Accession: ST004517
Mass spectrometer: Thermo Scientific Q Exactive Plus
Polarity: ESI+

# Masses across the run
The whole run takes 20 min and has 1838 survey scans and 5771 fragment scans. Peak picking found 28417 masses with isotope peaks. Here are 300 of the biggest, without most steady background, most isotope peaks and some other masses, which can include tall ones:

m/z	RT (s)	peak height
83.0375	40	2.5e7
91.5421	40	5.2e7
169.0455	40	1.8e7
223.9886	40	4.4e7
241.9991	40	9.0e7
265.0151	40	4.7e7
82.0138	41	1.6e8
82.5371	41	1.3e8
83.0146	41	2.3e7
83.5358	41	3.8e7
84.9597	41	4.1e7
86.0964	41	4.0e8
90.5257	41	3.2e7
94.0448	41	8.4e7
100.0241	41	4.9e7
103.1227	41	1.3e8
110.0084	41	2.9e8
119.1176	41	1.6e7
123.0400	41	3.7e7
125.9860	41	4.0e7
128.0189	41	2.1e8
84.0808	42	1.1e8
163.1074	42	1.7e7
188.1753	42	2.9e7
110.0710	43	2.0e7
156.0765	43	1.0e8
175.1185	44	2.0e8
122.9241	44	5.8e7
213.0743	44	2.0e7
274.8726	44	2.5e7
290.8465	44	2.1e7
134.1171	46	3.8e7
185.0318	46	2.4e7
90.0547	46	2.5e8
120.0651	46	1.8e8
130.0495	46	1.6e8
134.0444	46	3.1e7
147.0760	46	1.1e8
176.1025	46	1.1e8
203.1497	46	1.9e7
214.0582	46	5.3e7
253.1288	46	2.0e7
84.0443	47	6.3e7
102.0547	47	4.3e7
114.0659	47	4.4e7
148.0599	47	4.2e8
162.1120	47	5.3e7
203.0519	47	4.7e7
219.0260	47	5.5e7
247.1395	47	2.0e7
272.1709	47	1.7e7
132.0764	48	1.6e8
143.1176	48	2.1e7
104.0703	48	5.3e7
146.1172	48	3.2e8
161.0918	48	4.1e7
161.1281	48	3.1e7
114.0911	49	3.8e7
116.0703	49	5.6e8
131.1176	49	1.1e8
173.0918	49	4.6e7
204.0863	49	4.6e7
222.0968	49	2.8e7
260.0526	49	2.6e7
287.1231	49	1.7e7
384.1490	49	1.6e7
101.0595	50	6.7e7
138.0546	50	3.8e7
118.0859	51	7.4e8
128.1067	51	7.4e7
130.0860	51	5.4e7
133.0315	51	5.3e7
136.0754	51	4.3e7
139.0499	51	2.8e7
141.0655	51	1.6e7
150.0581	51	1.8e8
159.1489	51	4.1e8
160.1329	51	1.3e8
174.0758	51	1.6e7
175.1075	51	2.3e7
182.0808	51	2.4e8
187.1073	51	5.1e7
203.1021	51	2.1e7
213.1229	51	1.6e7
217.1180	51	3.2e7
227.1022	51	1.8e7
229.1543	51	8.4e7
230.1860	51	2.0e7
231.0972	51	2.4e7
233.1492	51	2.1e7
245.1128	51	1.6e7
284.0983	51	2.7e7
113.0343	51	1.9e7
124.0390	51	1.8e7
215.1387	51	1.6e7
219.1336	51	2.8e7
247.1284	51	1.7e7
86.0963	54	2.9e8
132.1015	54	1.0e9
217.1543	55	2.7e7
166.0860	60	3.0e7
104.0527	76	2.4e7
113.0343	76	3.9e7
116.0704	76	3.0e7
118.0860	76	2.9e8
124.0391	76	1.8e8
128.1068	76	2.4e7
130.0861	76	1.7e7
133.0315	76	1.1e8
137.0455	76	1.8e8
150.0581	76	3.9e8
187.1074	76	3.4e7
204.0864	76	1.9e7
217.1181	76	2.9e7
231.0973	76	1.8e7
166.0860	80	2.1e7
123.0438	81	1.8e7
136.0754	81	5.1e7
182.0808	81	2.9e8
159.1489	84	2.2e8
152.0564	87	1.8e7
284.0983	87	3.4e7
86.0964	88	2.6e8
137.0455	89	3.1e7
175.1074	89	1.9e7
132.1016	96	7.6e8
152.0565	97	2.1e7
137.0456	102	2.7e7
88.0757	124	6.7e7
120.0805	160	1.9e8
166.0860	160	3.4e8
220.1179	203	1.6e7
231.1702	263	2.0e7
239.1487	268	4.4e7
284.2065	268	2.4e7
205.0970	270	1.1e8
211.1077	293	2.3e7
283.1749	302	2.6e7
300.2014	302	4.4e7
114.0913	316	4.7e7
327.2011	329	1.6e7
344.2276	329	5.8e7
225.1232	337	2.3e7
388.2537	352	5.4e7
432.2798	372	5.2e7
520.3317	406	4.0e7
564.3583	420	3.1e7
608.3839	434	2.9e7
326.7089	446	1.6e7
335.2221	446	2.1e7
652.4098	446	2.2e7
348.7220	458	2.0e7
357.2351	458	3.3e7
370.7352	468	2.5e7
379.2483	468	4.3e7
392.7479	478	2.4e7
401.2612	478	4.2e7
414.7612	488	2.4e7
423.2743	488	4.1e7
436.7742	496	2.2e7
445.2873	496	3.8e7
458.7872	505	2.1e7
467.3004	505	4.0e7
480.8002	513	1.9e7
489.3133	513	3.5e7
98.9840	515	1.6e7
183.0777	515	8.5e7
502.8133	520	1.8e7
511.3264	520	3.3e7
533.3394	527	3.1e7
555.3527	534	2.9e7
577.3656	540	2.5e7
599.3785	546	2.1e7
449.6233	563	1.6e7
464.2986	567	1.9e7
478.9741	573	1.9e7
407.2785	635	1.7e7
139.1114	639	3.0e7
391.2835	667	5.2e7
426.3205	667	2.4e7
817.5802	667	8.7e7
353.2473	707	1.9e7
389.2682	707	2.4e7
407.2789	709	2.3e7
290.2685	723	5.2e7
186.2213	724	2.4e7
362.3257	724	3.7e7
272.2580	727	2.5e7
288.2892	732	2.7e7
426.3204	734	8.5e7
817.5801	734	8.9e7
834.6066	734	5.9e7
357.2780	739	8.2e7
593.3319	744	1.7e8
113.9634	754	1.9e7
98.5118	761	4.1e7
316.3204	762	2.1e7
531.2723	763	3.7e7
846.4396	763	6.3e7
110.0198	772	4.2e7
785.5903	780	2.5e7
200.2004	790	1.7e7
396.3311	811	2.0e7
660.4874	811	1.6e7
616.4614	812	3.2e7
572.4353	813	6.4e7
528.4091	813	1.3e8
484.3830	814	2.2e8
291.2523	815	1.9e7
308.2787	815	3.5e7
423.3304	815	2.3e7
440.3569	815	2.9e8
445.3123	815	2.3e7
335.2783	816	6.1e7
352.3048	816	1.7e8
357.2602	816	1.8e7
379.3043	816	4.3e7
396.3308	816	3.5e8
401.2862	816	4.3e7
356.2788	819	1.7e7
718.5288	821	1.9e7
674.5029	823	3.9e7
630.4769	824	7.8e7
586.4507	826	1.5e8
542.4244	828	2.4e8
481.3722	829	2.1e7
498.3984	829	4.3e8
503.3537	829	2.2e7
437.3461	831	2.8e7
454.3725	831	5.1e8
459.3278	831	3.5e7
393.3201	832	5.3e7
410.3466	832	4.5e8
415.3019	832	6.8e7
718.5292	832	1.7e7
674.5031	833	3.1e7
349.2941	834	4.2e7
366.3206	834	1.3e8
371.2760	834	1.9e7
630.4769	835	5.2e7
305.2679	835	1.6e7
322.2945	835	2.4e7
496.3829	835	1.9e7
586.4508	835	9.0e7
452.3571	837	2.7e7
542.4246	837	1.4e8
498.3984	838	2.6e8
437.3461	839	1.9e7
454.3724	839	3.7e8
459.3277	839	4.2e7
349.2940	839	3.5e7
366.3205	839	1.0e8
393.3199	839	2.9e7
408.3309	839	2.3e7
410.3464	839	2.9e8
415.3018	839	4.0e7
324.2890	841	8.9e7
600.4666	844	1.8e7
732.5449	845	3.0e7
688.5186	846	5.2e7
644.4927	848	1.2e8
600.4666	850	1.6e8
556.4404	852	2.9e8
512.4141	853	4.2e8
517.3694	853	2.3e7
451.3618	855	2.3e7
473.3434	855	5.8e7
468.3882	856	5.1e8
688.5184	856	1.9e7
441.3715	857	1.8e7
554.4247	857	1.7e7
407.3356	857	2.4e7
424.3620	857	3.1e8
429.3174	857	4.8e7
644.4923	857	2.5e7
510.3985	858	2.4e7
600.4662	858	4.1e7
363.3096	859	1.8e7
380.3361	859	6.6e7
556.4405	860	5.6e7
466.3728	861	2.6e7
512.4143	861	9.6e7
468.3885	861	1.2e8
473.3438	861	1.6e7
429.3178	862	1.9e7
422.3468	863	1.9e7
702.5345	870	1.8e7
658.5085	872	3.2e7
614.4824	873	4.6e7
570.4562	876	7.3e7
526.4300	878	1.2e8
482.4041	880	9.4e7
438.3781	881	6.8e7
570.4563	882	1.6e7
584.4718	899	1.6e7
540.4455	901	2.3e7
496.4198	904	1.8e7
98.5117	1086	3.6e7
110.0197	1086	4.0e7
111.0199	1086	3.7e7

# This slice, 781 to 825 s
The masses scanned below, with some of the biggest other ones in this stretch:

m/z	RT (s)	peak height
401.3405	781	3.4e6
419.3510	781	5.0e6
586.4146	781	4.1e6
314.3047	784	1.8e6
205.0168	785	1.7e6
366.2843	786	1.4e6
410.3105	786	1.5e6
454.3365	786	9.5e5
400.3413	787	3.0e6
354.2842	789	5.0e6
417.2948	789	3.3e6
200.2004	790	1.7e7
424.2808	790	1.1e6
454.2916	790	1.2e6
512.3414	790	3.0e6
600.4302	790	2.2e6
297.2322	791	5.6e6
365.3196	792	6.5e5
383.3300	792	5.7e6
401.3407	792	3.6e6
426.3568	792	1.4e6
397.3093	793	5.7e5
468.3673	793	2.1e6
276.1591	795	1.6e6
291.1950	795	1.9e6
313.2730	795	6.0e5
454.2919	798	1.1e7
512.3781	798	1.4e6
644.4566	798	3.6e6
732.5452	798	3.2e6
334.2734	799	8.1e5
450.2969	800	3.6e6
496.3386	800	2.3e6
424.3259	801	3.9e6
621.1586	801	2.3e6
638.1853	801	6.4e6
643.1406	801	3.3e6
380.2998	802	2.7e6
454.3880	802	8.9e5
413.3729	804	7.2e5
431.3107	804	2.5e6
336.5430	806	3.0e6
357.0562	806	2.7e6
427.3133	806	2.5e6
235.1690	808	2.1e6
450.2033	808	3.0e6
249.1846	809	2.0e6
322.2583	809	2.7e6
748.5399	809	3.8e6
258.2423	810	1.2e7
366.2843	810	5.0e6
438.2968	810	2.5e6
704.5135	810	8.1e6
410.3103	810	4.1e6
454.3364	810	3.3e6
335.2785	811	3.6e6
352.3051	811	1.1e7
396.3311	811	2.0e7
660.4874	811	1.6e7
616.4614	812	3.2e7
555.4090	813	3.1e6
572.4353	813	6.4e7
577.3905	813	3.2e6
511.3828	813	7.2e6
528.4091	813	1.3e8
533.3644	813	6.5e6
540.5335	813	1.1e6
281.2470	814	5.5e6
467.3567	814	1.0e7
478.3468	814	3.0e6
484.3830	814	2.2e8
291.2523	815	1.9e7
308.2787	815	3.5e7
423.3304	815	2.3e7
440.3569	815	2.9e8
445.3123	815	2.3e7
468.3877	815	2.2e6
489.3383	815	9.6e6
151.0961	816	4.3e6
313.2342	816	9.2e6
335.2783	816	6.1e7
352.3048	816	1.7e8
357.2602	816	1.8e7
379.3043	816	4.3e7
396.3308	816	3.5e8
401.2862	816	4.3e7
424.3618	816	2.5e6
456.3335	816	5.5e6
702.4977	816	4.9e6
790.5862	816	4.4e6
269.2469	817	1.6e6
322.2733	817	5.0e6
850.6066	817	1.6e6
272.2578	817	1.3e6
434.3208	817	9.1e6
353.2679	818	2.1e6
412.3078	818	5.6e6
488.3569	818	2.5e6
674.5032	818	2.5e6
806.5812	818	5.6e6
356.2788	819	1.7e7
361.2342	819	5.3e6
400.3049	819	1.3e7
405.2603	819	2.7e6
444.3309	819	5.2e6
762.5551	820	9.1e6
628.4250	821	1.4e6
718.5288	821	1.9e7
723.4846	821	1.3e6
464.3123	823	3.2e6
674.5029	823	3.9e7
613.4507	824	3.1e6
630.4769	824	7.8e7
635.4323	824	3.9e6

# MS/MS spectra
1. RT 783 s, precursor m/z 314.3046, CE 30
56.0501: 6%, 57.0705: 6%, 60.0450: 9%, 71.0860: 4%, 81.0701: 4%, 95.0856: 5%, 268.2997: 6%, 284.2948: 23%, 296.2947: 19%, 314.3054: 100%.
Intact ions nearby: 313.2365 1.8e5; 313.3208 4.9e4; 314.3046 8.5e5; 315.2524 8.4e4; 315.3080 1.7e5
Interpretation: Composition C19H40NO2+; not identified further. Confidence 1.00.
Chance of each structure for C19H39NO2 [M+H]+:
2-amino-1-hydroxynonadecan-3-one, CCCCCCCCCCCCCCCCC(=O)C(N)CO: 0.10
other: 0.90
Assigned peaks:
56.0501 C3H6N+
57.0705 C4H9+
60.0450 C2H6NO+
71.0860 C5H11+
81.0701 C6H9+
95.0856 C7H11+
268.2997 C18H38N+ loss of CH2O2
284.2948 C18H38NO+ loss of CH2O
296.2947 C19H38NO+ loss of H2O
314.3054 precursor

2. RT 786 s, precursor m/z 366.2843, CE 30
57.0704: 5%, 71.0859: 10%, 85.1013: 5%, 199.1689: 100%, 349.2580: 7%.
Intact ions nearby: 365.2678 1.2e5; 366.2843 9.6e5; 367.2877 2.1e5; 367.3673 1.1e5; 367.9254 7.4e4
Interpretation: Likely formula C18H36O6 ([M+NH4]+, ion C18H40NO6+). Confidence 0.98. Class: Fatty Acyls.
Chance of each structure for C18H36O6 [M+NH4]+:
2-[2-[2-(2-hydroxyethoxy)ethoxy]ethoxy]ethyl decanoate, CCCCCCCCCC(=O)OCCOCCOCCOCCO: 0.43
other: 0.57
Assigned peaks:
57.0704 C4H9+
71.0859 C5H11+
85.1013 C6H13+
199.1689 C12H23O2+
349.2580 C18H37O6+ loss of NH3

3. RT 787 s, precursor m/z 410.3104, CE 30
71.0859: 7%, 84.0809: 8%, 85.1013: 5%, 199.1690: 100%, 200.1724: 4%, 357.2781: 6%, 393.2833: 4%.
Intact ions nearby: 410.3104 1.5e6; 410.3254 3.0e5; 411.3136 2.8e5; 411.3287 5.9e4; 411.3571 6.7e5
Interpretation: Composition C20H44NO7+; not identified further. Confidence 0.99. Class: Fatty Acyls.
Assigned peaks:
71.0859 C5H11+
85.1013 C6H13+
199.1690 C12H23O2+
393.2833 C20H41O7+ loss of NH3

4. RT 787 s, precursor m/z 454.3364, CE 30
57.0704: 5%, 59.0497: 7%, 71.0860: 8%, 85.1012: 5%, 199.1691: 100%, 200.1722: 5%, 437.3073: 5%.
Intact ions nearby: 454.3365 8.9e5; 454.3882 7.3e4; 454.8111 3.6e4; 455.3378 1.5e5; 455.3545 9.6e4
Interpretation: Likely formula C22H44O8 ([M+NH4]+, ion C22H48NO8+). Confidence 0.99.
Chance of each structure for C22H44O8 [M+NH4]+:
CCCCCCCCCC(=O)OCCOCCOCCOCCOCCOCCO: 0.44
other: 0.56
Assigned peaks:
57.0704 C4H9+
59.0497 C3H7O+
71.0860 C5H11+
85.1012 C6H13+
199.1691 C12H23O2+

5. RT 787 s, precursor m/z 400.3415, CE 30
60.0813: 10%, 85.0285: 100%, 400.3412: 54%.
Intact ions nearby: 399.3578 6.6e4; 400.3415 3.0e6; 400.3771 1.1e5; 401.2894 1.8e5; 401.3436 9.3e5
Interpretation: Composition C23H46NO4+; not identified further. Confidence 1.00. Class: Fatty Acyls.
Assigned peaks:
60.0813 C3H10N+
85.0285 C4H5O2+
400.3412 precursor

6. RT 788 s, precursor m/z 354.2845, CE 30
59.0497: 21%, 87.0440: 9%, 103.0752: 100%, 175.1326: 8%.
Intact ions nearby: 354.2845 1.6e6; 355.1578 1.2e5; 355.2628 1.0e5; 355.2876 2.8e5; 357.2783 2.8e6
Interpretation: Likely formula C17H36O6 ([M+NH4]+, ion C17H40NO6+). Confidence 0.95. Class: Organooxygen compounds.
Chance of each structure for C17H36O6 [M+NH4]+:
CCCCOCCOCCOCOCCOCCOCCCC: 0.42
other: 0.58
Assigned peaks:
59.0497 C3H7O+
87.0440 C4H7O2+
103.0752 C5H11O2+
175.1326 C9H19O3+

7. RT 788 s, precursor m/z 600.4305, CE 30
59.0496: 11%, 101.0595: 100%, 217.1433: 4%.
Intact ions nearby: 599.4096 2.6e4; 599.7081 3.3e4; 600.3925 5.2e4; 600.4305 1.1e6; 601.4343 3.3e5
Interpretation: Ion formula probably C29H62NO11+. Confidence 0.68.
Chance of each structure for C29H58O11 [M+NH4]+:
CC(=O)OCC(C)OCC(C)OCC(C)OCC(C)OCC(C)OCC(C)OCC(C)OCC(C)OCC(C)O (in silico): 0.09
CCC(=O)OCCOCC(C)OCC(C)OCC(C)OCC(C)OCC(C)OCC(C)OCC(C)OCC(C)O (in silico): 0.04
other: 0.87
Assigned peaks:
59.0496 C3H7O+
101.0595 C5H9O2+
217.1433 C11H21O4+

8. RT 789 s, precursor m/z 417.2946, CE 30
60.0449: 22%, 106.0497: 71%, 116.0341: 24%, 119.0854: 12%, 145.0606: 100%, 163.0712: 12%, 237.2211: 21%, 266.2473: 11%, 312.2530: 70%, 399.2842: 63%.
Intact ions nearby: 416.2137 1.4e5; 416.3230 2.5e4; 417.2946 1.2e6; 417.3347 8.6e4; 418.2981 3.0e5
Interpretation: Likely formula C21H40N2O6 ([M+H]+, ion C21H41N2O6+). Confidence 0.99. Class: Carboxylic acids and derivatives.
Chance of each structure for C21H40N2O6 [M+H]+:
CCCCCCCCCCCCCC(O)CC(=O)NCC(=O)NC(CO)C(=O)O (in silico): 0.15
CC(C)CCCCCCCCCCC(O)CC(=O)NCC(=O)NC(CO)C(=O)O (in silico): 0.06
other: 0.79
Assigned peaks:
60.0449 C2H6NO+
106.0497 C3H8NO3+
116.0341 C4H6NO3+
119.0854 C9H11+
145.0606 C5H9N2O3+
163.0712 C5H11N2O4+
237.2211 C16H29O+
266.2473 C17H32NO+
312.2530 C18H34NO3+
399.2842 C21H39N2O5+ loss of H2O

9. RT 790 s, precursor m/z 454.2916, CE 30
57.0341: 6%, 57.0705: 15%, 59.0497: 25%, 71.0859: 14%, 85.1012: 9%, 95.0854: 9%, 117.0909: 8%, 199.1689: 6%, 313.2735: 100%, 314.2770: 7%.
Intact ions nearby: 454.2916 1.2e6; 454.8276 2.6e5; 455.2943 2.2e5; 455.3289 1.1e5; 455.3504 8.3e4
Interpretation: [M+H]+ of LPE 16:0, C21H44NO7P (rule-based lipid annotation). The spectrum gives chain length, not branching or attachment site.
Assigned peaks:
57.0341 C3H5O+
57.0705 C4H9+
59.0497 C3H7O+
71.0859 C5H11+
85.1012 C6H13+
95.0854 C7H11+
117.0909 C6H13O2+
199.1689 C12H23O2+
313.2735 C19H37O3+

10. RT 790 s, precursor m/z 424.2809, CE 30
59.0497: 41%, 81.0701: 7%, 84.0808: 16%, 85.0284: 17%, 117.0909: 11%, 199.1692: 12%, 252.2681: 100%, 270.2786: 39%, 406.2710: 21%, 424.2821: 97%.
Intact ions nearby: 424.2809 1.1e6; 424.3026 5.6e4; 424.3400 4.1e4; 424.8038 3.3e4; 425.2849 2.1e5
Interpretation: Likely formula C20H42NO6P ([M+H]+, ion C20H43NO6P+). Confidence 0.85. Class: Glycerophospholipids.
Assigned peaks:
59.0497 C3H7O+
81.0701 C6H9+
84.0808 C5H10N+
85.0284 C4H5O2+
117.0909 C6H13O2+
199.1692 C12H23O2+
252.2681 C17H34N+
270.2786 C17H36NO+
406.2710 C20H41NO5P+ loss of H2O
424.2821 precursor

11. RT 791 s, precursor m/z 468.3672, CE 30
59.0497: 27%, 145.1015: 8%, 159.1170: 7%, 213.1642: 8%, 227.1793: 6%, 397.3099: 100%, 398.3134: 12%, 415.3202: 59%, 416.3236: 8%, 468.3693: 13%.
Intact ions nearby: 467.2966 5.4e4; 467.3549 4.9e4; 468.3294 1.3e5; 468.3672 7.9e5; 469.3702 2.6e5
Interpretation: Level 2: trihydroxycholestanoic acid | C27H46O5 | [M+NH4]+ | CC(CCCC(C)C1CCC2C3C(O)CC4CC(O)CCC4(C)C3CC(O)C12C)C(=O)O A positional isomer or stereoisomer could give the same spectrum. Compound class: Steroids and steroid derivatives.
Assigned peaks:
145.1015 C11H13+
159.1170 C12H15+
213.1642 C16H21+
227.1793 C17H23+
397.3099 C27H41O2+
415.3202 C27H43O3+ loss of 2 H2O + NH3
468.3693 precursor

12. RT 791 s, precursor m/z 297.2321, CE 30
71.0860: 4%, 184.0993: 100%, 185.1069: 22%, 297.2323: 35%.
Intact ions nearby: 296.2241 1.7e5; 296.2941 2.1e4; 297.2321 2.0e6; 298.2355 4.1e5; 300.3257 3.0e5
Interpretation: Putatively N-(1-Methylheptyl)-N'-phenyl-1,4-benzenediamine (C20H28N2, [M+H]+): CCCCCCC(C)Nc1ccc(Nc2ccccc2)cc1 Regioisomers cannot be ruled out by MS2.
Assigned peaks:
71.0860 C5H11+
184.0993 C12H12N2+•
185.1069 C12H13N2+
297.2323 precursor

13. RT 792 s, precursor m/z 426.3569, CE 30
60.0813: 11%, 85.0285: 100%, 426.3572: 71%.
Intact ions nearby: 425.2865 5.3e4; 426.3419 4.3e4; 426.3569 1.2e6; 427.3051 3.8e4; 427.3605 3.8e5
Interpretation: Composition C25H48NO4+; not identified further. Confidence 1.00. Class: Fatty Acyls.
Assigned peaks:
60.0813 C3H10N+
85.0285 C4H5O2+
426.3572 precursor

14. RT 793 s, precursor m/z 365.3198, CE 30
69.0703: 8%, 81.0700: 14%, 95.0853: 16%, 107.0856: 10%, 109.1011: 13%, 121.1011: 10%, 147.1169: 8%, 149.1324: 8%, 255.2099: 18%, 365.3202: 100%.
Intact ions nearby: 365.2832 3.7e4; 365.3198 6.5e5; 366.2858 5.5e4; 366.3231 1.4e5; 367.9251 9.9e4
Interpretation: Composition C27H41+; not identified further. Confidence 0.99. Class: Steroids and steroid derivatives.
Assigned peaks:
69.0703 C5H9+
81.0700 C6H9+
95.0853 C7H11+
107.0856 C8H11+
109.1011 C8H13+
121.1011 C9H13+
147.1169 C11H15+
149.1324 C11H17+
255.2099 C19H27+
365.3202 precursor

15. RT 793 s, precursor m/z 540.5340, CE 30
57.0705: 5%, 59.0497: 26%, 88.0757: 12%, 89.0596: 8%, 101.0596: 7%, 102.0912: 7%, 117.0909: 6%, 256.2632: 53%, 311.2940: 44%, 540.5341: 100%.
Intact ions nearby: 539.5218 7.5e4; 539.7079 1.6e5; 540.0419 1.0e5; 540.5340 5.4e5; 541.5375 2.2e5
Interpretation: Composition C34H70NO3+; not identified further. Confidence 0.98.
Chance of each structure for C34H69NO3 [M+H]+:
2-[dodecyl(2-hydroxyethyl)amino]ethyl octadecanoate, CCCCCCCCCCCCCCCCCC(=O)OCCN(CCO)CCCCCCCCCCCC: 0.14
other: 0.86
Assigned peaks:
57.0705 C4H9+
59.0497 C3H7O+
88.0757 C4H10NO+
101.0596 C5H9O2+
102.0912 C5H12NO+
117.0909 C6H13O2+
256.2632 C16H34NO+
311.2940 C20H39O2+
540.5341 precursor

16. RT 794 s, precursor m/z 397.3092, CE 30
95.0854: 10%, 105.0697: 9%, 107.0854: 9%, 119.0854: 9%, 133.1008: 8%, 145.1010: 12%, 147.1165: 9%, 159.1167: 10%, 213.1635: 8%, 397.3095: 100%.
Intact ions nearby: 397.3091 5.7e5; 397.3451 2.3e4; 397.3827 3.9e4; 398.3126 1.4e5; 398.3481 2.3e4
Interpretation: Elutes with scan 11, which has this ion among its fragments, so it may be a piece formed before the scan. From this scan alone: Composition C27H41O2+; not identified further. Confidence 1.00. Class: Steroids and steroid derivatives.
Assigned peaks:
95.0854 C7H11+
105.0697 C8H9+
107.0854 C8H11+
119.0854 C9H11+
133.1008 C10H13+
145.1010 C11H13+
147.1165 C11H15+
159.1167 C12H15+
213.1635 C16H21+
397.3095 precursor

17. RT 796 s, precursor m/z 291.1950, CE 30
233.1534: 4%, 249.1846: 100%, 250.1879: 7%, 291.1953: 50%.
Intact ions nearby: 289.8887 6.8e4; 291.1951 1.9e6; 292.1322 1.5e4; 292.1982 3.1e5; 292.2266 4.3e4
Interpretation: Composition C18H27O3+; not identified further. Confidence 0.99.
Assigned peaks:
233.1534 C15H21O2+ loss of C3H6O
249.1846 C16H25O2+ loss of C2H2O
291.1953 precursor

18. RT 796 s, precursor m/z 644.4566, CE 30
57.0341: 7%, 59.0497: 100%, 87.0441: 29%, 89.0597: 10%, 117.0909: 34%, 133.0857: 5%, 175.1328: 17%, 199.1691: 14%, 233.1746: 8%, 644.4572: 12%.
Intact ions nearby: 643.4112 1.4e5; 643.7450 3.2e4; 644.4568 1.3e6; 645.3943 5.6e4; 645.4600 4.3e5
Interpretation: Likely formula C31H62O12 ([M+NH4]+, ion C31H66NO12+). Confidence 0.78.
Assigned peaks:
57.0341 C3H5O+
59.0497 C3H7O+
87.0441 C4H7O2+
89.0597 C4H9O2+
117.0909 C6H13O2+
133.0857 C6H13O3+
175.1328 C9H19O3+
199.1691 C12H23O2+
233.1746 C12H25O4+
644.4572 precursor

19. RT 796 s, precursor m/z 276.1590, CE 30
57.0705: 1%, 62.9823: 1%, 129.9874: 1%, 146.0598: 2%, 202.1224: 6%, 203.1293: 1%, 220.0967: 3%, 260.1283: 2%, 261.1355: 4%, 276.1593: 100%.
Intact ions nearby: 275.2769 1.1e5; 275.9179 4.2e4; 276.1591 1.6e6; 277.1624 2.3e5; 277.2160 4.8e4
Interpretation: Likely formula C16H21NO3 ([M+H]+, ion C16H22NO3+). Confidence 0.93.
Assigned peaks:
57.0705 C4H9+
146.0598 C9H8NO+
202.1224 C13H16NO+ loss of C3H6O2
203.1293 C13H17NO+•
220.0967 C12H14NO3+ loss of C4H8
260.1283 C15H18NO3+ loss of CH4
261.1355 C15H19NO3+•
276.1593 precursor

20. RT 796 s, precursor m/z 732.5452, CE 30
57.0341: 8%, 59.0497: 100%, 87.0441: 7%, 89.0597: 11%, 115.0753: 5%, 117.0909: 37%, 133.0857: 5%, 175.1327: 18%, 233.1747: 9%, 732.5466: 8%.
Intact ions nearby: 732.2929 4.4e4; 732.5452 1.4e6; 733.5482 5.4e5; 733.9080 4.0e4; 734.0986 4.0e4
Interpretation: C36H74O13, seen as [M+NH4]+; assigned to PPG (12), CC(O)COC(C)COC(C)COC(C)COC(C)COC(C)COC(C)COC(C)COC(C)COC(C)COC(C)COC(C)CO. Confidence 0.92. Class: Organooxygen compounds.
Chance of each structure for C36H74O13 [M+NH4]+:
PPG (12), CC(O)COC(C)COC(C)COC(C)COC(C)COC(C)COC(C)COC(C)COC(C)COC(C)COC(C)COC(C)CO: 0.92
other: 0.08
Assigned peaks:
57.0341 C3H5O+
59.0497 C3H7O+
87.0441 C4H7O2+
89.0597 C4H9O2+
115.0753 C6H11O2+
117.0909 C6H13O2+
133.0857 C6H13O3+
175.1327 C9H19O3+
233.1747 C12H25O4+
732.5466 precursor

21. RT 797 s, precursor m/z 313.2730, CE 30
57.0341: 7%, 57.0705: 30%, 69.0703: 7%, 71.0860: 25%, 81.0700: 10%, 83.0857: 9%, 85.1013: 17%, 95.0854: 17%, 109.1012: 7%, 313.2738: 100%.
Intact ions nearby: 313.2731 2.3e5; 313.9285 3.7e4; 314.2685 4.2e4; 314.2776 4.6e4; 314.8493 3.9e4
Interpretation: Composition C19H37O3+; not identified further. Confidence 1.00. Class: Glycerolipids.
Assigned peaks:
57.0341 C3H5O+
57.0705 C4H9+
69.0703 C5H9+
71.0860 C5H11+
81.0700 C6H9+
83.0857 C6H11+
85.1013 C6H13+
95.0854 C7H11+
109.1012 C8H13+
313.2738 precursor

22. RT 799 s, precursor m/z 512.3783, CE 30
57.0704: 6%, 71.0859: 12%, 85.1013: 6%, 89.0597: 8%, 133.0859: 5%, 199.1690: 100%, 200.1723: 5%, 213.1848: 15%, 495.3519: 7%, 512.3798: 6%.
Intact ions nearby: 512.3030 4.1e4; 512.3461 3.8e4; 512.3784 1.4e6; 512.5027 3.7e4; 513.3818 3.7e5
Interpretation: Likely formula C25H50O9 ([M+NH4]+, ion C25H54NO9+). Confidence 0.79.
Chance of each structure for C25H50O9 [M+NH4]+:
CCCCCCCCCC(=O)OCCOCCOCCOCCOCCOCCOCCOC: 0.10
CCCCCCC(CC)C(=O)OCCOCCOCCOCCOCCOCCOCCOC (in silico): 0.04
other: 0.86
Assigned peaks:
57.0704 C4H9+
71.0859 C5H11+
85.1013 C6H13+
89.0597 C4H9O2+
133.0859 C6H13O3+
199.1690 C12H23O2+
213.1848 C13H25O2+
495.3519 C25H51O9+ loss of NH3
512.3798 precursor

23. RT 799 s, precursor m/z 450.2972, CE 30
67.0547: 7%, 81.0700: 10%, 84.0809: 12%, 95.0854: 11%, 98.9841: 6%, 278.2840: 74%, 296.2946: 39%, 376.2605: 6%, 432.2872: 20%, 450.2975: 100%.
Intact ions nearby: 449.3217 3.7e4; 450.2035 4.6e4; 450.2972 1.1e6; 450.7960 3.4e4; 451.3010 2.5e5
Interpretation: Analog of LPE O-18:2; mass difference -14.0157, -CH2. Ion C22H45NO6P+, neutral C22H44NO6P. Reads as one CH2 fewer (demethylated form or lower homolog). The link is tentative.
Assigned peaks:
67.0547 C5H7+
81.0700 C6H9+
84.0809 C5H10N+
95.0854 C7H11+
98.9841 H4O4P+
278.2840 C19H36N+
296.2946 C19H38NO+
376.2605 C19H39NO4P+ loss of C3H6O2
450.2975 precursor

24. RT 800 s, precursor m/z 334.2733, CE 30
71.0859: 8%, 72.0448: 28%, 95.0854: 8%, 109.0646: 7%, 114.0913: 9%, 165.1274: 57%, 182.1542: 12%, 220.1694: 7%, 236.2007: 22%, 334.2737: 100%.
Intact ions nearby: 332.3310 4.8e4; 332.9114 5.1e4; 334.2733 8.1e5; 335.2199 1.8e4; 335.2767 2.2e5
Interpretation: Ion formula probably C21H36NO2+. Confidence 0.63.
Assigned peaks:
71.0859 C5H11+
72.0448 C3H6NO+
95.0854 C7H11+
109.0646 C7H9O+
114.0913 C6H12NO+
165.1274 C11H17O+
182.1542 C11H20NO+
220.1694 C14H22NO+
236.2007 C15H26NO+ loss of C6H10O
334.2737 precursor

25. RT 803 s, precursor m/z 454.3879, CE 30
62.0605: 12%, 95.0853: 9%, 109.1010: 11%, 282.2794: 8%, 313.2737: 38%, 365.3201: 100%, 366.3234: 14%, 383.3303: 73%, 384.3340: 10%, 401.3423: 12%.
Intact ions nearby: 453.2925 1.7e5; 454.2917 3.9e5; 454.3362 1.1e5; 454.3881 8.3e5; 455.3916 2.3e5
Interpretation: Composition C27H52NO4+; not identified further. Confidence 0.96. Class: Steroids and steroid derivatives.
Assigned peaks:
95.0853 C7H11+
109.1010 C8H13+
282.2794 C18H36NO+
313.2737 C19H37O3+
365.3201 C27H41+
383.3303 C27H43O+
401.3423 C27H45O2+ loss of 2 H2O + NH3

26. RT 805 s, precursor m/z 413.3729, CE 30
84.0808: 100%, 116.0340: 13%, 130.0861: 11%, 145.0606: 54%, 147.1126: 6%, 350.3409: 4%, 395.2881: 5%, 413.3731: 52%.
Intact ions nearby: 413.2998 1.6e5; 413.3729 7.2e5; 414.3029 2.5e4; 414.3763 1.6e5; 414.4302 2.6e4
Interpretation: Likely formula C24H48N2O3 ([M+H]+, ion C24H49N2O3+). Confidence 0.93. Class: Carboxylic acids and derivatives.
Chance of each structure for C24H48N2O3 [M+H]+:
2-amino-6-(octadecanoylamino)hexanoic acid, CCCCCCCCCCCCCCCCCC(=O)NCCCCC(N)C(=O)O: 0.15
Lys-C18:0, CCCCCCCCCCCCCCCCCC(=O)NC(CCCCN)C(=O)O: 0.10
other: 0.75
Assigned peaks:
84.0808 C5H10N+
116.0340 C4H6NO3+
130.0861 C6H12NO2+
145.0606 C5H9N2O3+
147.1126 C6H15N2O2+
350.3409 C23H44NO+ loss of CH5NO2
413.3731 precursor

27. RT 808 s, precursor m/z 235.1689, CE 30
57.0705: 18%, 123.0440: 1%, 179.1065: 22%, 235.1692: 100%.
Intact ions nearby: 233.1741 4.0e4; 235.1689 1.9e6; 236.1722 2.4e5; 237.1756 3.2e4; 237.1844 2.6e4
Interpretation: Composition C15H23O2+; not identified further. Confidence 1.00.
Assigned peaks:
57.0705 C4H9+
123.0440 C7H7O2+
179.1065 C11H15O2+ loss of C4H8
235.1692 precursor

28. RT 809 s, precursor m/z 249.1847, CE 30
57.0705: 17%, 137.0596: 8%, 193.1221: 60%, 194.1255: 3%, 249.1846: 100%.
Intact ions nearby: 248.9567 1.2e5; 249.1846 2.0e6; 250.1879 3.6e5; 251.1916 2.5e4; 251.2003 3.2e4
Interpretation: Composition C16H25O2+; not identified further. Confidence 1.00.
Assigned peaks:
57.0705 C4H9+
137.0596 C8H9O2+
193.1221 C12H17O2+ loss of C4H8
249.1846 precursor

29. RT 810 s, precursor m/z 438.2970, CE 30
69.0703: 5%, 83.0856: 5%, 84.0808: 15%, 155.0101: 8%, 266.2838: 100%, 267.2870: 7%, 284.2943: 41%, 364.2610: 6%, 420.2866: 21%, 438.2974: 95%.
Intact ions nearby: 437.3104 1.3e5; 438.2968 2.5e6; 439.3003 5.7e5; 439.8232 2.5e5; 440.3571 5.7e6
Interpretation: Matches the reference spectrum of LPE O-16:1: C21H44NO6P, ion [M+H]+. The chain is known only by its carbons and double bonds. (ether lysophosphatidylethanolamine).
Assigned peaks:
83.0856 C6H11+
84.0808 C5H10N+
155.0101 C3H8O5P+
266.2838 C18H36N+
284.2943 C18H38NO+
364.2610 C18H39NO4P+ loss of C3H6O2
420.2866 C21H43NO5P+ loss of H2O
438.2974 precursor

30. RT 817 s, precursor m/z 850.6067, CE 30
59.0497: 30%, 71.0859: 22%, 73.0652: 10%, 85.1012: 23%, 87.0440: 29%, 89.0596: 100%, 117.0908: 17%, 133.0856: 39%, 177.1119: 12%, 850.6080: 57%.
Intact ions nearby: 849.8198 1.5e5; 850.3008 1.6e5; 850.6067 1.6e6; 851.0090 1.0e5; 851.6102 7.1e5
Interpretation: Tentatively CCCCCCCCCCCOCCOCCOCCOCCOCCOCCOCCOCCOCCOCCOCCOCCOCCOCCOCCO or a related isomer (C41H84O16, [M+NH4]+). Confidence 0.52. Class: Organooxygen compounds.
Chance of each structure for C41H84O16 [M+NH4]+:
CCCCCCCCCCCOCCOCCOCCOCCOCCOCCOCCOCCOCCOCCOCCOCCOCCOCCOCCO: 0.40
other: 0.60
Assigned peaks:
59.0497 C3H7O+
71.0859 C5H11+
73.0652 C4H9O+
85.1012 C6H13+
87.0440 C4H7O2+
89.0596 C4H9O2+
117.0908 C6H13O2+
133.0856 C6H13O3+
177.1119 C8H17O4+
850.6080 precursor

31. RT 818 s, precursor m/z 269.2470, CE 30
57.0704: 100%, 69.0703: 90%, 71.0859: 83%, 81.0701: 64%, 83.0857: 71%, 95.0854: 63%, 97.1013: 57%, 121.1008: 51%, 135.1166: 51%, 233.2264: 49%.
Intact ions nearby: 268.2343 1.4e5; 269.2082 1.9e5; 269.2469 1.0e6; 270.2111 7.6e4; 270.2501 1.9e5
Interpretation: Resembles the [M+H-H2O]+ spectrum of 16-hydroxypalmitic acid (O=C(O)CCCCCCCCCCCCCCCO, m/z 255.2319); the precursor differs by +CH2. That gives C17H33O2+. Suggests one more CH2 (methylated form or homolog).
Assigned peaks:
57.0704 C4H9+
69.0703 C5H9+
71.0859 C5H11+
81.0701 C6H9+
83.0857 C6H11+
95.0854 C7H11+
97.1013 C7H13+
121.1008 C9H13+
135.1166 C10H15+
233.2264 C17H29+ loss of 2 H2O

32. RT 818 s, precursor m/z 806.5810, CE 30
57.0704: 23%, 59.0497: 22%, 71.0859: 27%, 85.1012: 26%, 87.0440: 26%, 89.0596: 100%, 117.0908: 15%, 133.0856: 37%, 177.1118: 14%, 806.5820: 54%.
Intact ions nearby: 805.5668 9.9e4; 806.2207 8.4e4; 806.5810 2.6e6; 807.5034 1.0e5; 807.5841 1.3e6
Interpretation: Tentatively CCCCCCCCCCCOCCOCCOCCOCCOCCOCCOCCOCCOCCOCCOCCOCCOCCOCCO or a related isomer (C39H80O15, [M+NH4]+). Confidence 0.51. Class: Organooxygen compounds.
Chance of each structure for C39H80O15 [M+NH4]+:
CCCCCCCCCCCOCCOCCOCCOCCOCCOCCOCCOCCOCCOCCOCCOCCOCCOCCO: 0.38
other: 0.62
Assigned peaks:
57.0704 C4H9+
59.0497 C3H7O+
71.0859 C5H11+
85.1012 C6H13+
87.0440 C4H7O2+
89.0596 C4H9O2+
117.0908 C6H13O2+
133.0856 C6H13O3+
177.1118 C8H17O4+
806.5820 precursor

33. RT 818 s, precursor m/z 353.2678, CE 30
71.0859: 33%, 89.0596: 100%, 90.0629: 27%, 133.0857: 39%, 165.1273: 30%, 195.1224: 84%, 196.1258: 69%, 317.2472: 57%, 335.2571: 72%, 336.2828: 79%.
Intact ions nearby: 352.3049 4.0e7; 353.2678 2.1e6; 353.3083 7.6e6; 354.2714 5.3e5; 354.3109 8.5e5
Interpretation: Likely formula C21H36O4 ([M+H]+, ion C21H37O4+). Confidence 0.83. The spectrum may be mixed.
Assigned peaks:
71.0859 C5H11+
165.1273 C11H17O+
317.2472 C21H33O2+ loss of 2 H2O
335.2571 C21H35O3+ loss of H2O

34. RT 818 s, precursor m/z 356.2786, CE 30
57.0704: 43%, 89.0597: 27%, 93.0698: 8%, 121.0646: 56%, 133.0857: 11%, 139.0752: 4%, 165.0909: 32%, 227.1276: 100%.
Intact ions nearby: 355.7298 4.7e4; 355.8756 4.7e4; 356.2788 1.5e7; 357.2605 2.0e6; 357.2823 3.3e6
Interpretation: [M+NH4]+ of C20H34O4, probably CC(C)(C)CC(C)(C)c1ccc(OCCOCCOCCO)cc1. Confidence 0.73. Class: Benzene and substituted derivatives.
Chance of each structure for C20H34O4 [M+NH4]+:
CC(C)(C)CC(C)(C)c1ccc(OCCOCCOCCO)cc1: 0.73
other: 0.27
Assigned peaks:
57.0704 C4H9+
93.0698 C7H9+
121.0646 C8H9O+
139.0752 C8H11O2+
165.0909 C10H13O2+
227.1276 C12H19O4+

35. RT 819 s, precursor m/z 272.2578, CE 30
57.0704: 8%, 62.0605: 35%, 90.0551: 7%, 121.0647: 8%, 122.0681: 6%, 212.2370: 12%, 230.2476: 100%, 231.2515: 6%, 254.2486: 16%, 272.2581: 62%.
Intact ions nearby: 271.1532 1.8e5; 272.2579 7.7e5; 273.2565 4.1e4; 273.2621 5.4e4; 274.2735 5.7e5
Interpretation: Likely Myristoyl Ethanolamide, CCCCCCCCCCCCCC(=O)NCCO or a close isomer (C16H33NO2, [M+H]+). Confidence 0.70. Class: Organonitrogen compounds.
Chance of each structure for C16H33NO2 [M+H]+:
Myristoyl Ethanolamide, CCCCCCCCCCCCCC(=O)NCCO: 0.47
other: 0.53
Assigned peaks:
57.0704 C4H9+
62.0605 C2H8NO+
90.0551 C3H8NO2+
212.2370 C14H30N+ loss of C2H4O2
230.2476 C14H32NO+ loss of C2H2O
254.2486 C16H32NO+ loss of H2O
272.2581 precursor

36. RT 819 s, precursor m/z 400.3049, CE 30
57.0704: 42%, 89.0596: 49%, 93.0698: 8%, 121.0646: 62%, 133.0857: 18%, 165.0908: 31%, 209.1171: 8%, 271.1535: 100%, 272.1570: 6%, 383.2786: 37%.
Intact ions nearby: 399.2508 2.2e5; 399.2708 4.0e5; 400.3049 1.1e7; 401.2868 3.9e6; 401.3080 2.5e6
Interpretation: [M+NH4]+ of C22H38O5, probably Triton X-45(n=4), CC(C)(C)CC(C)(C)c1ccc(OCCOCCOCCOCCO)cc1. Confidence 0.80. Class: Benzene and substituted derivatives.
Chance of each structure for C22H38O5 [M+NH4]+:
Triton X-45(n=4), CC(C)(C)CC(C)(C)c1ccc(OCCOCCOCCOCCO)cc1: 0.80
other: 0.20
Assigned peaks:
57.0704 C4H9+
93.0698 C7H9+
121.0646 C8H9O+
165.0908 C10H13O2+
209.1171 C12H17O3+
271.1535 C14H23O5+
383.2786 C22H39O5+ loss of NH3

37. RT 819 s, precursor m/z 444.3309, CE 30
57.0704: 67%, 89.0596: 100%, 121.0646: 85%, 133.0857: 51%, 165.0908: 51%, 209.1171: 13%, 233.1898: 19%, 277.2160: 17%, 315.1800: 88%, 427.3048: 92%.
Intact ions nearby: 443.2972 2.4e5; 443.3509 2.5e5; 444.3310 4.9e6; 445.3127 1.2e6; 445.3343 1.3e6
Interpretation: [M+NH4]+ of C24H42O6, probably CC(C)(C)CC(C)(C)c1ccc(OCCOCCOCCOCCOCCO)cc1. Confidence 0.77. Class: Benzene and substituted derivatives.
Chance of each structure for C24H42O6 [M+NH4]+:
CC(C)(C)CC(C)(C)c1ccc(OCCOCCOCCOCCOCCO)cc1: 0.77
other: 0.23
Assigned peaks:
57.0704 C4H9+
121.0646 C8H9O+
165.0908 C10H13O2+
209.1171 C12H17O3+
233.1898 C16H25O+
315.1800 C16H27O6+
427.3048 C24H43O6+ loss of NH3

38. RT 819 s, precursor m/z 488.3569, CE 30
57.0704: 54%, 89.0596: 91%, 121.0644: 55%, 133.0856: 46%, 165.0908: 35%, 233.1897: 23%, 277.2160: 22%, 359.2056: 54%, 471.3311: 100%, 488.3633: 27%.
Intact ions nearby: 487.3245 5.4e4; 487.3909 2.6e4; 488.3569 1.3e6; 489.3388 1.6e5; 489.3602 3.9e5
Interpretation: [M+NH4]+ of C26H46O7, probably CC(C)(C)CC(C)(C)c1ccc(OCCOCCOCCOCCOCCOCCO)cc1. Confidence 0.78. Class: Benzene and substituted derivatives.
Chance of each structure for C26H46O7 [M+NH4]+:
CC(C)(C)CC(C)(C)c1ccc(OCCOCCOCCOCCOCCOCCO)cc1: 0.78
other: 0.22
Assigned peaks:
57.0704 C4H9+
121.0644 C8H9O+
165.0908 C10H13O2+
233.1897 C16H25O+
359.2056 C18H31O7+
471.3311 C26H47O7+ loss of NH3
488.3633 precursor

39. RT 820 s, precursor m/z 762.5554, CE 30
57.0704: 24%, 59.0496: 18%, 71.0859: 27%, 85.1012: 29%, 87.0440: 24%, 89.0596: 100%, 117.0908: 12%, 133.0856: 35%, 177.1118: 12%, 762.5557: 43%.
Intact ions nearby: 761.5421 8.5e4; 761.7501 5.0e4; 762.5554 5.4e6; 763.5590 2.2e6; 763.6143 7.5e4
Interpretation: Likely formula C37H76O14 ([M+NH4]+, ion C37H80NO14+). Confidence 0.86. Class: Organooxygen compounds.
Chance of each structure for C37H76O14 [M+NH4]+:
CCCCCCCCCCCOCCOCCOCCOCCOCCOCCOCCOCCOCCOCCOCCOCCOCCO: 0.46
other: 0.54
Assigned peaks:
57.0704 C4H9+
59.0496 C3H7O+
71.0859 C5H11+
85.1012 C6H13+
87.0440 C4H7O2+
89.0596 C4H9O2+
117.0908 C6H13O2+
133.0856 C6H13O3+
177.1118 C8H17O4+
762.5557 precursor

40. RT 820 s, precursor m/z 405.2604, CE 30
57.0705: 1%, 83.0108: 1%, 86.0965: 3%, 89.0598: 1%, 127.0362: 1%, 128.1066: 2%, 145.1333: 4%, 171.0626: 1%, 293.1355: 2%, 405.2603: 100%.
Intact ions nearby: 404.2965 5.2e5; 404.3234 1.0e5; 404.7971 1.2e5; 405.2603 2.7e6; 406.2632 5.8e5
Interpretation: Comes out with scan 36, and together they fit one molecule, C22H38O5, as [M+NH4]+ there and [M+Na]+ here. Going by this scan only: By mass alone: 145.1333 C7H17N2O+, 128.1066 C7H14NO+, 89.0598 C4H9O2+, 86.0965 C5H12N+, 57.0705 C4H9+. No formula scored well. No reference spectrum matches.

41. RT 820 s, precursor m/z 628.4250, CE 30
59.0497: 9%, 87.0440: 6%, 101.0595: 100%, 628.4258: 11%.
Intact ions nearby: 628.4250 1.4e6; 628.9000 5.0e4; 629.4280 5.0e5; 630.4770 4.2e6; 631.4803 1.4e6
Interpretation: Formula candidates: C30H62NO12+ 0.57; C34H64NO5P2+ 0.38. The first would be C30H58O12 as [M+NH4]+. If C30H62NO12+: fragments: 101.0595 C5H9O2+, 87.0440 C4H7O2+, 59.0497 C3H7O+. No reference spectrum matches.

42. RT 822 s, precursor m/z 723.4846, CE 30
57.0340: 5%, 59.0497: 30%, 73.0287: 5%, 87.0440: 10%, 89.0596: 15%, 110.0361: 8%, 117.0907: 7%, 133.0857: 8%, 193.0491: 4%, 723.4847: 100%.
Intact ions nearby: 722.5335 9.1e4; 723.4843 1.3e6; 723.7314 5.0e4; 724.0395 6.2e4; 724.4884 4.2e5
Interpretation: Tentatively CCCCCCCCCCCOCCOCCOCCOCCOCCOCCOCCOCCOCCOCCOCCOCCO or a related isomer (C35H72O13, [M+Na]+). Confidence 0.51. Class: Organooxygen compounds. Another ion of the same compound would help confirm this.
Assigned peaks:
57.0340 C3H5O+
59.0497 C3H7O+
73.0287 C3H5O2+
87.0440 C4H7O2+
89.0596 C4H9O2+
110.0361 C6H6O2+•
117.0907 C6H13O2+
133.0857 C6H13O3+
193.0491 C10H9O4+
723.4847 precursor

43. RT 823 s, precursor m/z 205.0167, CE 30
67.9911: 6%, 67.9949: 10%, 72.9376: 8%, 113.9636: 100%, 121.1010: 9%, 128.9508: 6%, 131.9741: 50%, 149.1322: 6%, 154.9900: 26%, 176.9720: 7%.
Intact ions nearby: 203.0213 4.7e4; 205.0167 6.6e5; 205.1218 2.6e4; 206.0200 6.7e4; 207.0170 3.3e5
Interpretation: Reads as inorganic or metal-containing ion. Confidence 0.80.

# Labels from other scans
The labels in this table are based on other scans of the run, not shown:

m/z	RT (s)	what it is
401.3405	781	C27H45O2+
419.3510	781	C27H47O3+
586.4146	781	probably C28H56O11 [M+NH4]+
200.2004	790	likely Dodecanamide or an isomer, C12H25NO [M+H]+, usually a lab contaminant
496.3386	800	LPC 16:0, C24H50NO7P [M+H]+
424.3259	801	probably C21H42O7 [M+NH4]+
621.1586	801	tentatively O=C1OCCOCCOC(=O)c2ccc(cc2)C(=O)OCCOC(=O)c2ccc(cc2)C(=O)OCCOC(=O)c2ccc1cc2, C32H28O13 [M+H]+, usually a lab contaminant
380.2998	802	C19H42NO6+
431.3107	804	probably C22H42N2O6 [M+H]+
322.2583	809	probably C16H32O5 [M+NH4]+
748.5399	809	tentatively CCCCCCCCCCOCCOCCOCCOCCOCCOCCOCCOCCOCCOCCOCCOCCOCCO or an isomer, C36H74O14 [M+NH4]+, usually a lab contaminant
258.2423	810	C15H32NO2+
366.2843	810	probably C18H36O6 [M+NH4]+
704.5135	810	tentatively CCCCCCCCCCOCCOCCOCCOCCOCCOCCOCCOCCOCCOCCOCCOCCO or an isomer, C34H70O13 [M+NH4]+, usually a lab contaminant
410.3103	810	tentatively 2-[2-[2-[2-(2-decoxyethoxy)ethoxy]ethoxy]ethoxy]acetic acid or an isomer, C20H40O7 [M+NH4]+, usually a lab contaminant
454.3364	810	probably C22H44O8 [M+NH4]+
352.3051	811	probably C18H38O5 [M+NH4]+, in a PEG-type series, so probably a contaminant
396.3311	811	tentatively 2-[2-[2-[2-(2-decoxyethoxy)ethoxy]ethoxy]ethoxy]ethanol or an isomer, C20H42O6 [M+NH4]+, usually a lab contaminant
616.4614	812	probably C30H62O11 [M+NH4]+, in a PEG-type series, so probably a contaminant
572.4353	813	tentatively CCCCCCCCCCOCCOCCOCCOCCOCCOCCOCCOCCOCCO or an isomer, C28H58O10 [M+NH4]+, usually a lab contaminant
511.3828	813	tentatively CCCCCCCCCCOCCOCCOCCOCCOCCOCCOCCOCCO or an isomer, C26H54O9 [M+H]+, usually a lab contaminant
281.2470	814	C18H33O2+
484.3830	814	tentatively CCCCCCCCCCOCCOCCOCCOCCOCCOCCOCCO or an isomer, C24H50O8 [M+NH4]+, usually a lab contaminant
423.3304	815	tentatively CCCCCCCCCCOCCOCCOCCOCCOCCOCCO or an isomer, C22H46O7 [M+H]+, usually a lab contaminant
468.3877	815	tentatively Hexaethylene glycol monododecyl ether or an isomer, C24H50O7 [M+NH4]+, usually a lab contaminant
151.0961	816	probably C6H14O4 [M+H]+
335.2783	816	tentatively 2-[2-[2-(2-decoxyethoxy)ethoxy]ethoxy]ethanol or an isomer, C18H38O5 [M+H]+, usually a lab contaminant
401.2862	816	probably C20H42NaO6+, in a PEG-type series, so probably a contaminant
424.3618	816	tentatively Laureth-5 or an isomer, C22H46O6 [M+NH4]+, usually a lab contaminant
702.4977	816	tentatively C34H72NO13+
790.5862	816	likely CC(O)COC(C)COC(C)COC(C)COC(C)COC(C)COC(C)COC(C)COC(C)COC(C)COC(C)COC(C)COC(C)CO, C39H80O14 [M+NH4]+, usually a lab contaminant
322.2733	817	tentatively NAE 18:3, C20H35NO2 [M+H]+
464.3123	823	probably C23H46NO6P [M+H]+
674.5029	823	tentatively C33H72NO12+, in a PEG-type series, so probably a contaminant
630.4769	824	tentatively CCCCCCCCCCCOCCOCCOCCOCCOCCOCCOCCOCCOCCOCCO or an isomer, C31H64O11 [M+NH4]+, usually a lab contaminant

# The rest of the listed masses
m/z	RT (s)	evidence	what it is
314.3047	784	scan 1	C19H40NO2+
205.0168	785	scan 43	probably an inorganic or metal-containing ion
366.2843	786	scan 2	probably C18H36O6 [M+NH4]+
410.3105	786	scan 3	C20H44NO7+
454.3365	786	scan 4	probably C22H44O8 [M+NH4]+
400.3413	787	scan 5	C23H46NO4+
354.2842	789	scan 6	probably C17H36O6 [M+NH4]+
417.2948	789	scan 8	probably C21H40N2O6 [M+H]+
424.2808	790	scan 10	probably C20H42NO6P [M+H]+
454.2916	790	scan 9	LPE 16:0, C21H44NO7P [M+H]+
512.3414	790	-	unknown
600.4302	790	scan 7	tentatively C29H62NO11+
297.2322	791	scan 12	putatively N-(1-Methylheptyl)-N'-phenyl-1,4-benzenediamine, C20H28N2 [M+H]+
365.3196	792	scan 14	C27H41+
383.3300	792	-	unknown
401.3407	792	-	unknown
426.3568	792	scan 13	C25H48NO4+
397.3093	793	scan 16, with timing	C27H41O2+, probably an in-source fragment of the molecule that gives 468.3673 (putatively trihydroxycholestanoic acid)
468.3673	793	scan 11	putatively trihydroxycholestanoic acid, C27H46O5 [M+NH4]+
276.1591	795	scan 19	probably C16H21NO3 [M+H]+
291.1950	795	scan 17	C18H27O3+
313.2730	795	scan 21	C19H37O3+
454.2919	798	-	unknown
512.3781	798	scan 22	probably C25H50O9 [M+NH4]+
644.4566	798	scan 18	probably C31H62O12 [M+NH4]+
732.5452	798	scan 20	PPG (12), C36H74O13 [M+NH4]+, usually a lab contaminant
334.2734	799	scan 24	tentatively C21H36NO2+
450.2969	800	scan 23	C22H45NO6P+
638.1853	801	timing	probably [M+NH4]+ of the molecule that gives 621.1586 (C32H28O13), usually a lab contaminant
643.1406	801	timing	probably [M+Na]+ of the molecule that gives 621.1586 (C32H28O13), usually a lab contaminant
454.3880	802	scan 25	C27H52NO4+
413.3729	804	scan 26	probably C24H48N2O3 [M+H]+
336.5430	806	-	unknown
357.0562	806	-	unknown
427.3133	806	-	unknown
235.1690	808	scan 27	C15H23O2+
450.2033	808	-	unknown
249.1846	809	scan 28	C16H25O2+
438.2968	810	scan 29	putatively LPE O-16:1, C21H44NO6P [M+H]+
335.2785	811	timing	probably [M+H]+ of the molecule that gives 352.3051 (C18H38O5), in a PEG-type series, so probably a contaminant
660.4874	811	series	probably an ethoxylated polymer, one of a series with steps of C2H4O
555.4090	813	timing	probably [M+H]+ of the molecule that gives 572.4353 (tentatively CCCCCCCCCCOCCOCCOCCOCCOCCOCCOCCOCCOCCO or an isomer), usually a lab contaminant
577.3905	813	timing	probably [M+Na]+ of the molecule that gives 572.4353 (tentatively CCCCCCCCCCOCCOCCOCCOCCOCCOCCOCCOCCOCCO or an isomer), usually a lab contaminant
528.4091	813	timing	probably [M+NH4]+ of the molecule that gives 511.3828 (tentatively CCCCCCCCCCOCCOCCOCCOCCOCCOCCOCCOCCO or an isomer), usually a lab contaminant
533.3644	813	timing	probably [M+Na]+ of the molecule that gives 511.3828 (tentatively CCCCCCCCCCOCCOCCOCCOCCOCCOCCOCCOCCO or an isomer), usually a lab contaminant
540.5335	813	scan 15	C34H70NO3+
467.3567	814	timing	probably [M+H]+ of the molecule that gives 484.3830 (tentatively CCCCCCCCCCOCCOCCOCCOCCOCCOCCOCCO or an isomer), usually a lab contaminant
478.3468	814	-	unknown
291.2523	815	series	probably an ethoxylated polymer, one of a series with steps of C2H4O
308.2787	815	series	probably an ethoxylated polymer, one of a series with steps of C2H4O
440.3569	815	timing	probably [M+NH4]+ of the molecule that gives 423.3304 (tentatively CCCCCCCCCCOCCOCCOCCOCCOCCOCCO or an isomer), usually a lab contaminant
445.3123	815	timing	probably [M+Na]+ of the molecule that gives 423.3304 (tentatively CCCCCCCCCCOCCOCCOCCOCCOCCOCCO or an isomer), usually a lab contaminant
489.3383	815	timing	probably [M+Na]+ of the molecule that gives 484.3830 (tentatively CCCCCCCCCCOCCOCCOCCOCCOCCOCCOCCO or an isomer), usually a lab contaminant
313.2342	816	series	probably an ethoxylated polymer, one of a series with steps of C2H4O
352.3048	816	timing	probably [M+NH4]+ of the molecule that gives 335.2783 (C18H38O5), usually a lab contaminant
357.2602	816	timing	probably [M+Na]+ of the molecule that gives 335.2783 (C18H38O5), usually a lab contaminant
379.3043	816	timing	probably [M+H]+ of the molecule that gives 401.2862 (C20H42O6), in a PEG-type series, so probably a contaminant
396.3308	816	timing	probably [M+NH4]+ of the molecule that gives 401.2862 (C20H42O6), in a PEG-type series, so probably a contaminant
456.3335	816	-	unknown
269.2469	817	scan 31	C17H33O2+
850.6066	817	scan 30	tentatively CCCCCCCCCCCOCCOCCOCCOCCOCCOCCOCCOCCOCCOCCOCCOCCOCCOCCOCCO or an isomer, C41H84O16 [M+NH4]+, usually a lab contaminant
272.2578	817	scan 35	likely Myristoyl Ethanolamide or an isomer, C16H33NO2 [M+H]+
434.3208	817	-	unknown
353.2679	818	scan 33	probably C21H36O4 [M+H]+ (the spectrum may be mixed)
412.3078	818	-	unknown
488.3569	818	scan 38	likely CC(C)(C)CC(C)(C)c1ccc(OCCOCCOCCOCCOCCOCCO)cc1, C26H46O7 [M+NH4]+, usually a lab contaminant
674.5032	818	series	probably an ethoxylated polymer, one of a series with steps of C2H4O
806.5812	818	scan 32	tentatively CCCCCCCCCCCOCCOCCOCCOCCOCCOCCOCCOCCOCCOCCOCCOCCOCCOCCO or an isomer, C39H80O15 [M+NH4]+, usually a lab contaminant
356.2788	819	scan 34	likely CC(C)(C)CC(C)(C)c1ccc(OCCOCCOCCO)cc1, C20H34O4 [M+NH4]+, usually a lab contaminant
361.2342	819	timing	probably [M+Na]+ of the molecule that gives 356.2788 (likely CC(C)(C)CC(C)(C)c1ccc(OCCOCCOCCO)cc1), usually a lab contaminant
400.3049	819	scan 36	likely Triton X-45(n=4), C22H38O5 [M+NH4]+, usually a lab contaminant
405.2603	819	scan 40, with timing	probably [M+Na]+ of the molecule that gives 400.3049 (likely Triton X-45(n=4)), usually a lab contaminant
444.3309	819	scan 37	likely CC(C)(C)CC(C)(C)c1ccc(OCCOCCOCCOCCOCCO)cc1, C24H42O6 [M+NH4]+, usually a lab contaminant
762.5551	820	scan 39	probably C37H76O14 [M+NH4]+, in a PEG-type series, so probably a contaminant
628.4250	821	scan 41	unknown
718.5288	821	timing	probably [M+NH4]+ of the molecule that gives 723.4846 (C35H72O13), usually a lab contaminant
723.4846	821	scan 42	tentatively CCCCCCCCCCCOCCOCCOCCOCCOCCOCCOCCOCCOCCOCCOCCOCCO or an isomer, C35H72O13 [M+Na]+, usually a lab contaminant
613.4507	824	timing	probably [M+H]+ of the molecule that gives 630.4769 (tentatively CCCCCCCCCCCOCCOCCOCCOCCOCCOCCOCCOCCOCCOCCO or an isomer), usually a lab contaminant
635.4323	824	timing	probably [M+Na]+ of the molecule that gives 630.4769 (tentatively CCCCCCCCCCCOCCOCCOCCOCCOCCOCCOCCOCCOCCOCCO or an isomer), usually a lab contaminant

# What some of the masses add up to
- At 793 s, 2 masses probably come from one molecule, putatively trihydroxycholestanoic acid (C27H46O5): 468.3673 [M+NH4]+ and 397.3093 fragment.
- At 801 s, 3 masses probably come from one molecule, tentatively O=C1OCCOCCOC(=O)c2ccc(cc2)C(=O)OCCOC(=O)c2ccc(cc2)C(=O)OCCOC(=O)c2ccc1cc2 (C32H28O13), usually a lab contaminant: 621.1586 [M+H]+, 643.1406 [M+Na]+ and 638.1853 [M+NH4]+.
- At 811 s, 2 masses probably come from one molecule, C18H38O5, in a PEG-type series, so probably a contaminant: 352.3051 [M+NH4]+ and 335.2785 [M+H]+.
- At 813 s, 3 masses probably come from one molecule, tentatively CCCCCCCCCCOCCOCCOCCOCCOCCOCCOCCOCCOCCO or an isomer (C28H58O10), usually a lab contaminant: 572.4353 [M+NH4]+, 555.4090 [M+H]+ and 577.3905 [M+Na]+.
- At 813 s, 3 masses probably come from one molecule, tentatively CCCCCCCCCCOCCOCCOCCOCCOCCOCCOCCOCCO or an isomer (C26H54O9), usually a lab contaminant: 511.3828 [M+H]+, 533.3644 [M+Na]+ and 528.4091 [M+NH4]+.
- At 814 s, 3 masses probably come from one molecule, tentatively CCCCCCCCCCOCCOCCOCCOCCOCCOCCOCCO or an isomer (C24H50O8), usually a lab contaminant: 484.3830 [M+NH4]+, 467.3567 [M+H]+ and 489.3383 [M+Na]+.
- At 815 s, 3 masses probably come from one molecule, tentatively CCCCCCCCCCOCCOCCOCCOCCOCCOCCO or an isomer (C22H46O7), usually a lab contaminant: 423.3304 [M+H]+, 445.3123 [M+Na]+ and 440.3569 [M+NH4]+.
- At 816 s, 3 masses probably come from one molecule, tentatively 2-[2-[2-(2-decoxyethoxy)ethoxy]ethoxy]ethanol or an isomer (C18H38O5), usually a lab contaminant: 335.2783 [M+H]+, 357.2602 [M+Na]+ and 352.3048 [M+NH4]+.
- At 816 s, 3 masses probably come from one molecule, C20H42O6, in a PEG-type series, so probably a contaminant: 401.2862 [M+Na]+, 379.3043 [M+H]+ and 396.3308 [M+NH4]+.
- At 819 s, 2 masses probably come from one molecule, likely CC(C)(C)CC(C)(C)c1ccc(OCCOCCOCCO)cc1 (C20H34O4), usually a lab contaminant: 356.2788 [M+NH4]+ and 361.2342 [M+Na]+.
- At 819 s, 2 masses probably come from one molecule, likely Triton X-45(n=4) (C22H38O5), usually a lab contaminant: 400.3049 [M+NH4]+ and 405.2603 [M+Na]+.
- At 821 s, 2 masses probably come from one molecule, tentatively CCCCCCCCCCCOCCOCCOCCOCCOCCOCCOCCOCCOCCOCCOCCOCCO or an isomer (C35H72O13), usually a lab contaminant: 723.4846 [M+Na]+ and 718.5288 [M+NH4]+.
- At 824 s, 3 masses probably come from one molecule, tentatively CCCCCCCCCCCOCCOCCOCCOCCOCCOCCOCCOCCOCCOCCO or an isomer (C31H64O11), usually a lab contaminant: 630.4769 [M+NH4]+, 613.4507 [M+H]+ and 635.4323 [M+Na]+.